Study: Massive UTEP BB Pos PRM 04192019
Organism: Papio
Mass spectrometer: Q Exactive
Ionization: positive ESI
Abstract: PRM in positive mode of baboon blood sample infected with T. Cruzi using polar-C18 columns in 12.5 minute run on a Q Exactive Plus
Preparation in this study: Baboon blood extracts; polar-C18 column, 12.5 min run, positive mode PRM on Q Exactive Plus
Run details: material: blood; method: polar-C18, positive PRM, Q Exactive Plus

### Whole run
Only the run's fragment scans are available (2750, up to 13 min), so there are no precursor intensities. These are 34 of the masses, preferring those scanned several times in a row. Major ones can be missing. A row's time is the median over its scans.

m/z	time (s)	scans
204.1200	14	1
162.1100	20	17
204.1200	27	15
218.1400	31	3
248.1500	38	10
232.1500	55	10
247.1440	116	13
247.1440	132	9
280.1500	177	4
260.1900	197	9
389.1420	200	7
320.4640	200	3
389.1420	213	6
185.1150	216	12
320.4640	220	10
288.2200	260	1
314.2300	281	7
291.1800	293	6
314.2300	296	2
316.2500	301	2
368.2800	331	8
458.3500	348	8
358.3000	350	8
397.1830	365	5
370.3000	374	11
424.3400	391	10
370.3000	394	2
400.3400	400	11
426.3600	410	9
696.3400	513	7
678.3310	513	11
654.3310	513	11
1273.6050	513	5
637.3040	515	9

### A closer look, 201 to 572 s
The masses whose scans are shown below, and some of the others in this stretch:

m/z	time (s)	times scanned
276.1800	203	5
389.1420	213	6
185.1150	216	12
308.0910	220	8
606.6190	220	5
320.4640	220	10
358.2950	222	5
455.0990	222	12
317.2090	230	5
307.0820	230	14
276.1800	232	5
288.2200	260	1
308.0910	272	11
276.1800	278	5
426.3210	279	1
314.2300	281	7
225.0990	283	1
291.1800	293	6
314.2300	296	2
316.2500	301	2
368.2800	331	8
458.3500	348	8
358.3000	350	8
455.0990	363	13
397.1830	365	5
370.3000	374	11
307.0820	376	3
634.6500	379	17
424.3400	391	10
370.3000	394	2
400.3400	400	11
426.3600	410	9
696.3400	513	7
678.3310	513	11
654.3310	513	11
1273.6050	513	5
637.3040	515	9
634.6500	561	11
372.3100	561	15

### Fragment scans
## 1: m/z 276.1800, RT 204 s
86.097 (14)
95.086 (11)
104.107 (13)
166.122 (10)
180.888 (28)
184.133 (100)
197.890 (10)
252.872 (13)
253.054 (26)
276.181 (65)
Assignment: Ion C13H26NO5+, likely [M+H]+ of C13H25NO5; structure open. A better scan would help confirm this. (p = 0.90).
Annotated peaks: 86.097 C5H12N+ | 95.086 C7H11+ | 104.107 C5H14NO+ | 166.122 C10H16NO+ | 184.133 C10H18NO2+ (loss of C3H8O3) | 276.181 C13H26NO5+ (precursor)

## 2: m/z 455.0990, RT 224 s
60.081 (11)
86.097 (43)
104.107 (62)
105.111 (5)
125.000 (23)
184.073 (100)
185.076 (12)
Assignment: Small ions: 104.107 C5H14NO+, 86.097 C5H12N+, 60.081 C3H10N+.

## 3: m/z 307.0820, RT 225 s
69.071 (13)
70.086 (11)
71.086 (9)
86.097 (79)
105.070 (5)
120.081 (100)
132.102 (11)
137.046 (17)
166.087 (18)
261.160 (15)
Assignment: Small ions: 120.081 C8H10N+, 86.097 C5H12N+, 71.086 C5H11+, 69.071 C5H9+.

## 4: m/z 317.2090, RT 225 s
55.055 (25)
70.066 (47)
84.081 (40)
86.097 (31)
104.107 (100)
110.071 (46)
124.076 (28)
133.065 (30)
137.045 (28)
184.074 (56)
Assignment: Small ions: 104.107 C5H14NO+, 86.097 C5H12N+, 84.081 C5H10N+, 70.066 C4H8N+, 55.055 C4H7+.

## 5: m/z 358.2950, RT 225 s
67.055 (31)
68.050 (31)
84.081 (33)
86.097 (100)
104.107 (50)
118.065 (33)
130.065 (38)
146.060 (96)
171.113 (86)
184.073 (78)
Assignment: Small ions: 130.065 C9H8N+, 118.065 C8H8N+, 104.107 C5H14NO+, 86.097 C5H12N+, 84.081 C5H10N+, 68.050 C4H6N+, 67.055 C5H7+.

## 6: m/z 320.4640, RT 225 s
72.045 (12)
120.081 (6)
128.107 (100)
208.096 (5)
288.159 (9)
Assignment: Small ions: 120.081 C8H10N+, 72.045 C3H6NO+.

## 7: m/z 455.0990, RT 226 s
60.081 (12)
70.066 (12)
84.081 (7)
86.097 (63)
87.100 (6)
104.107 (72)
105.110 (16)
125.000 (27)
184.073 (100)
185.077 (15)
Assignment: Small ions: 104.107 C5H14NO+, 86.097 C5H12N+, 84.081 C5H10N+, 70.066 C4H8N+, 60.081 C3H10N+.

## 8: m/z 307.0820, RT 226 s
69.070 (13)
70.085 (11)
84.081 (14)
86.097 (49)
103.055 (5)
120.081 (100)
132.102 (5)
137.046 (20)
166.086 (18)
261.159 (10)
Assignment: Best ion formula, uncertain: C16H11N4O3+. This spectrum alone may not be enough to confirm it.

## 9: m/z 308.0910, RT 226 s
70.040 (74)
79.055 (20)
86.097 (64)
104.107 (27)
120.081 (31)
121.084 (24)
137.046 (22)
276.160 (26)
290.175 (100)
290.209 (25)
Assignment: Small ions: 120.081 C8H10N+, 104.107 C5H14NO+, 86.097 C5H12N+, 79.055 C6H7+.

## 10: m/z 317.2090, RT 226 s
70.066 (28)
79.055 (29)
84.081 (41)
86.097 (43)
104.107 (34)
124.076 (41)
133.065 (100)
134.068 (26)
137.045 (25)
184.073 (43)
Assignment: Small ions: 104.107 C5H14NO+, 86.097 C5H12N+, 84.081 C5H10N+, 79.055 C6H7+, 70.066 C4H8N+.

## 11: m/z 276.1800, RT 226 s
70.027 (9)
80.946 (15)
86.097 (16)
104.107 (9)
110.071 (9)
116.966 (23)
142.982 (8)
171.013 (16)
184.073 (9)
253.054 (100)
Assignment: Small ions: 104.107 C5H14NO+, 86.097 C5H12N+.

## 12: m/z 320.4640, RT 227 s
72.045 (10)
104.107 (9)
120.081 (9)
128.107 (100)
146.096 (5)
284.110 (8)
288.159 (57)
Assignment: Small ions: 120.081 C8H10N+, 104.107 C5H14NO+, 72.045 C3H6NO+.

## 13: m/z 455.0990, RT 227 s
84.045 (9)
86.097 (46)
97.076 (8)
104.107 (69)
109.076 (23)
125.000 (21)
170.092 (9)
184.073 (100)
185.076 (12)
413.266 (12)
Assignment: Small ions: 109.076 C6H9N2+, 104.107 C5H14NO+, 97.076 C5H9N2+, 86.097 C5H12N+, 84.045 C4H6NO+.

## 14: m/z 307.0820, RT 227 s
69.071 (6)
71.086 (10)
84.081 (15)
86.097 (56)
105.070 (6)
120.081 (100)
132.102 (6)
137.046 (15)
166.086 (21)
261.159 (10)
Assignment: Small ions: 105.070 C8H9+, 86.097 C5H12N+, 84.081 C5H10N+, 71.086 C5H11+, 69.071 C5H9+.

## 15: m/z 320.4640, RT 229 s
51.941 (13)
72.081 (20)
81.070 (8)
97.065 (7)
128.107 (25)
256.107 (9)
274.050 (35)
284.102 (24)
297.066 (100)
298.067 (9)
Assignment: Small ions: 81.070 C6H9+, 72.081 C4H10N+.

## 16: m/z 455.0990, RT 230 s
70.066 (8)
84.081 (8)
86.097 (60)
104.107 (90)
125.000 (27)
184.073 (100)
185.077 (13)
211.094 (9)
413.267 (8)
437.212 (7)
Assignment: Small ions: 104.107 C5H14NO+, 86.097 C5H12N+, 84.081 C5H10N+, 70.066 C4H8N+.

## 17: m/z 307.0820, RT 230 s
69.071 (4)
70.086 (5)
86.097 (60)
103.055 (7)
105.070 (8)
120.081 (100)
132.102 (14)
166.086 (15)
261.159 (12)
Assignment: Small ions: 120.081 C8H10N+, 105.070 C8H9+, 103.055 C8H7+, 86.097 C5H12N+.

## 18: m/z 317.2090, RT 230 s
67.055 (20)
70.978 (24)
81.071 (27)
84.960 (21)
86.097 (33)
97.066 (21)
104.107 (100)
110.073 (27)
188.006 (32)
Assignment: Small ions: 104.107 C5H14NO+, 86.097 C5H12N+, 81.071 C6H9+, 67.055 C5H7+.

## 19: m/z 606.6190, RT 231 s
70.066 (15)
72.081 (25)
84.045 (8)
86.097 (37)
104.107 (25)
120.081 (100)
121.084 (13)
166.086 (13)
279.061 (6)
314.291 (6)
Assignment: Formula candidates: C40H80NO2+ 0.85. If C40H80NO2+: fragments: 120.081 C8H10N+, 104.107 C5H14NO+, 86.097 C5H12N+, 84.045 C4H6NO+, 72.081 C4H10N+, 70.066 C4H8N+.

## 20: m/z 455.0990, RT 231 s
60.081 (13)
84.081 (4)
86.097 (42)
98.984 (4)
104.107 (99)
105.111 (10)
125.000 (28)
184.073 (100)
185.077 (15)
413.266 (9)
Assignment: Small ions: 104.107 C5H14NO+, 86.097 C5H12N+, 60.081 C3H10N+.

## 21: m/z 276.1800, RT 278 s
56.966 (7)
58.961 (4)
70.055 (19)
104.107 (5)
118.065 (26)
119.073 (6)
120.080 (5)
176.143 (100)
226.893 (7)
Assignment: Best ion formula, uncertain: C13H26NO5+. A better scan would help confirm this. (p = 0.83).
Annotated peaks: 104.107 C5H14NO+ | 118.065 C8H8N+ | 120.080 C8H10N+ | 176.143 C12H18N+

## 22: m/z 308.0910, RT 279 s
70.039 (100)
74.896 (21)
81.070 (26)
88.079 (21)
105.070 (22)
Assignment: Small ions: 81.070 C6H9+. Formula candidates: C10H18N3O6S+ 0.11.

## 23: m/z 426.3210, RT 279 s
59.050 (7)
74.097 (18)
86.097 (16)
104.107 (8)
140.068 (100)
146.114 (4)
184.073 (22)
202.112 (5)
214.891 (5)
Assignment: Best ion formula, uncertain: C24H44NO5+. A better scan would help confirm this. Much of the strong signal is not assigned to this ion.

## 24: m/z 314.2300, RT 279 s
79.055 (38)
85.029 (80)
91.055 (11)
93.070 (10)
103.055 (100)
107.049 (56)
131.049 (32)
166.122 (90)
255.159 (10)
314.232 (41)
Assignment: Best ion formula, uncertain: C17H32NO4+. A better scan would help confirm this. (p = 0.85).
Annotated peaks: 79.055 C6H7+ | 85.029 C4H5O2+ | 91.055 C7H7+ | 93.070 C7H9+ | 103.055 C8H7+ | 107.049 C7H7O+ | 131.049 C9H7O+ | 166.122 C10H16NO+ | 255.159 C14H23O4+ (loss of C3H9N) | 314.232 C17H32NO4+ (precursor)

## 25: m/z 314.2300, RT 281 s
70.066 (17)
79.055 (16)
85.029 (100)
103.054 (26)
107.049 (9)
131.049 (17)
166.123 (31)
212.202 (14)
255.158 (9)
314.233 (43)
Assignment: Best ion formula, uncertain: C17H32NO4+. A better scan would help confirm this. (p = 0.80).
Annotated peaks: 70.066 C4H8N+ | 79.055 C6H7+ | 85.029 C4H5O2+ | 103.054 C8H7+ | 107.049 C7H7O+ | 131.049 C9H7O+ | 166.123 C10H16NO+ | 212.202 C13H26NO+ | 255.158 C14H23O4+ (loss of C3H9N) | 314.233 C17H32NO4+ (precursor)

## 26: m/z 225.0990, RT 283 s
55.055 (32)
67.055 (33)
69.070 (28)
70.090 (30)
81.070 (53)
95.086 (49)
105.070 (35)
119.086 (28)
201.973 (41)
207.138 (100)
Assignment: Small ions: 105.070 C8H9+, 95.086 C7H11+, 81.070 C6H9+, 69.070 C5H9+, 67.055 C5H7+, 55.055 C4H7+.

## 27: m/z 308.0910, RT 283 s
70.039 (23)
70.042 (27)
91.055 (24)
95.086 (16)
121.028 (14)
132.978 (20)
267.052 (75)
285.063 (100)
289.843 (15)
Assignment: Small ions: 95.086 C7H11+, 91.055 C7H7+, 70.039 C2H4N3+.

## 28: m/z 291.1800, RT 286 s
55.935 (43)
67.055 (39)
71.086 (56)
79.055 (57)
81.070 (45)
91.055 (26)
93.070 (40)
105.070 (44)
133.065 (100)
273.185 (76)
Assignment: Ion C14H27O6+, likely [M+H]+ of C14H26O6; structure open. A better scan would help confirm this. (p = 0.81).
Annotated peaks: 67.055 C5H7+ | 71.086 C5H11+ | 79.055 C6H7+ | 81.070 C6H9+ | 91.055 C7H7+ | 93.070 C7H9+ | 105.070 C8H9+ | 133.065 C9H9O+
Chance of each structure for C14H26O6 [M+H]+: 6-[2-(2-butoxyethoxy)ethoxy]-6-oxohexanoic acid, CCCCOCCOCCOC(=O)CCCCC(=O)O (38%) | other (62%)

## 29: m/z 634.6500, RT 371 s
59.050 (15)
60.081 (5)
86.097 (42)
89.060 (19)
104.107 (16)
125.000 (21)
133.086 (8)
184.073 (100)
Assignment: Small ions: 104.107 C5H14NO+, 89.060 C4H9O2+, 86.097 C5H12N+, 59.050 C3H7O+.

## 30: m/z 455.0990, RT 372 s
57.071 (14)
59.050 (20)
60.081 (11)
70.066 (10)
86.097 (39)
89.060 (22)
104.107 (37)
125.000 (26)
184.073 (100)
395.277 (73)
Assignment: Small ions: 104.107 C5H14NO+, 89.060 C4H9O2+, 86.097 C5H12N+, 70.066 C4H8N+, 60.081 C3H10N+, 59.050 C3H7O+, 57.071 C4H9+.

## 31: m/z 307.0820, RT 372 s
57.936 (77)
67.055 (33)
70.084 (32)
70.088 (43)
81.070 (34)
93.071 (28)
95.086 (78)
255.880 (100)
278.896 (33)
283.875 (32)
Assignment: Best ion formula, uncertain: C16H11N4O3+. This spectrum alone may not be enough to confirm it.

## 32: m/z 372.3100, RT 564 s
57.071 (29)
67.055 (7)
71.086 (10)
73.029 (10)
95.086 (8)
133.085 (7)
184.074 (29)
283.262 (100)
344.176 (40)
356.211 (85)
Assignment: Best ion formula, uncertain: C21H42NO4+. A better scan would help confirm this.

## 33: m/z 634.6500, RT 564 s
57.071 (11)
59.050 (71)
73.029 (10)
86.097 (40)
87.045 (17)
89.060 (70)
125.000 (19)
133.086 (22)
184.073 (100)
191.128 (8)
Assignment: Small ions: 89.060 C4H9O2+, 87.045 C4H7O2+, 86.097 C5H12N+, 73.029 C3H5O2+, 59.050 C3H7O+, 57.071 C4H9+.

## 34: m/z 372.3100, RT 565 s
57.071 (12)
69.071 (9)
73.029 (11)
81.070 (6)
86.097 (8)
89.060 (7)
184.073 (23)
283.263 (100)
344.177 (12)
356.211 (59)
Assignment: Best ion formula, uncertain: C21H42NO4+. (p = 0.72).
Annotated peaks: 57.071 C4H9+ | 69.071 C5H9+ | 73.029 C3H5O2+ | 81.070 C6H9+ | 86.097 C5H12N+ | 283.263 C18H35O2+ (loss of C3H7NO2)

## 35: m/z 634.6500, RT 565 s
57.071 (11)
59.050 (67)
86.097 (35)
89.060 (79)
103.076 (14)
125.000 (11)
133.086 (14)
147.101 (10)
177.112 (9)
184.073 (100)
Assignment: Small ions: 89.060 C4H9O2+, 86.097 C5H12N+, 59.050 C3H7O+, 57.071 C4H9+.

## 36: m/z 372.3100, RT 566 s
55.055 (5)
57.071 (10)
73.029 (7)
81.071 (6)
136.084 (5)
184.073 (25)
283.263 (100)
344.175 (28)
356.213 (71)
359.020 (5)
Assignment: Best ion formula, uncertain: C21H42NO4+. A better scan would help confirm this.

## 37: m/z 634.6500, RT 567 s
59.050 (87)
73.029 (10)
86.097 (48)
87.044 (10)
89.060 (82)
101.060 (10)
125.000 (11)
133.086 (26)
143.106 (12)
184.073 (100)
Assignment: Small ions: 89.060 C4H9O2+, 87.044 C4H7O2+, 86.097 C5H12N+, 73.029 C3H5O2+, 59.050 C3H7O+.

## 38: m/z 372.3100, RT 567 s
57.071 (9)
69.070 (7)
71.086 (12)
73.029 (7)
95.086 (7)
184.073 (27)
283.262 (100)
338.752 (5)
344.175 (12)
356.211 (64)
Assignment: Best ion formula, uncertain: C21H42NO4+. (p = 0.72).
Annotated peaks: 57.071 C4H9+ | 69.070 C5H9+ | 71.086 C5H11+ | 73.029 C3H5O2+ | 95.086 C7H11+ | 283.262 C18H35O2+ (loss of C3H7NO2)

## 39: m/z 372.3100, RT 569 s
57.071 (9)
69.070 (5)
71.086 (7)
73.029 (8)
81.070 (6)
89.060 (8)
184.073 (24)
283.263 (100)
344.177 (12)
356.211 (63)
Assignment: Best ion formula, uncertain: C21H42NO4+. (p = 0.72).
Annotated peaks: 57.071 C4H9+ | 69.070 C5H9+ | 71.086 C5H11+ | 73.029 C3H5O2+ | 81.070 C6H9+ | 283.263 C18H35O2+ (loss of C3H7NO2)

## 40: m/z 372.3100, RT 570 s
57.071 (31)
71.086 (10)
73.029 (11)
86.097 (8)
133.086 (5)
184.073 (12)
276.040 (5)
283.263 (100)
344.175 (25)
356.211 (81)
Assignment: Best ion formula, uncertain: C21H42NO4+. A better scan would help confirm this. (p = 0.70).
Annotated peaks: 57.071 C4H9+ | 71.086 C5H11+ | 73.029 C3H5O2+ | 86.097 C5H12N+ | 283.263 C18H35O2+ (loss of C3H7NO2)

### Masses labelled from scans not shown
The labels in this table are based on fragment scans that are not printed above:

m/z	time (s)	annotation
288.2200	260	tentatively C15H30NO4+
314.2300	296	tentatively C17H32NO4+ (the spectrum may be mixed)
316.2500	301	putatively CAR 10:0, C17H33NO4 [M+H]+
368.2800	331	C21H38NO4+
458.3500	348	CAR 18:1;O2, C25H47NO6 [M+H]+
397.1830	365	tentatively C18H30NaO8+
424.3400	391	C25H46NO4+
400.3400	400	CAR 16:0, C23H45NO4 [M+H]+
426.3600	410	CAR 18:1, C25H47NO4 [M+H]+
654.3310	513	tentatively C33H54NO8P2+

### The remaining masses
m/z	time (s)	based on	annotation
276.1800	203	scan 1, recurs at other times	probably C13H25NO5 [M+H]+ (perhaps background, or a peak's tail)
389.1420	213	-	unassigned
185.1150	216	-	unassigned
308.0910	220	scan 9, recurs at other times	unassigned (perhaps background, or a peak's tail)
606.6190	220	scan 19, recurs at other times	unassigned (perhaps background, or a peak's tail)
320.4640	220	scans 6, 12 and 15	unassigned
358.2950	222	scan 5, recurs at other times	unassigned (perhaps background, or a peak's tail)
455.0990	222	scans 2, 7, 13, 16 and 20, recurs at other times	unassigned (perhaps background, or a peak's tail)
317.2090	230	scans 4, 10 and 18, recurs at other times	unassigned (perhaps background, or a peak's tail)
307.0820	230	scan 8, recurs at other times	tentatively C16H11N4O3+ (perhaps background, or a peak's tail)
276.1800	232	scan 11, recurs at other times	unassigned (perhaps background, or a peak's tail)
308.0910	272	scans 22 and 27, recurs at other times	unassigned (perhaps background, or a peak's tail)
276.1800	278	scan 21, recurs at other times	tentatively C13H26NO5+ (perhaps background, or a peak's tail)
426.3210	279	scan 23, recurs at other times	tentatively C24H44NO5+ (the spectrum may be mixed) (perhaps background, or a peak's tail)
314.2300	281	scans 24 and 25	tentatively C17H32NO4+
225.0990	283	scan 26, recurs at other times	unassigned (perhaps background, or a peak's tail)
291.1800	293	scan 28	probably C14H26O6 [M+H]+
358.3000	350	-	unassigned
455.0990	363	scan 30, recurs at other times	unassigned (perhaps background, or a peak's tail)
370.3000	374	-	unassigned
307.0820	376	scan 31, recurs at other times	tentatively C16H11N4O3+ (perhaps background, or a peak's tail)
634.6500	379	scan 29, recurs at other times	unassigned (perhaps background, or a peak's tail)
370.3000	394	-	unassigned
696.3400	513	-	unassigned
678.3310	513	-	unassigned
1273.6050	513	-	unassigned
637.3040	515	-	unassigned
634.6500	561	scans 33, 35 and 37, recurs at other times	unassigned (perhaps background, or a peak's tail)
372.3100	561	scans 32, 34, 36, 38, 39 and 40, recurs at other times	tentatively C21H42NO4+ (perhaps background, or a peak's tail)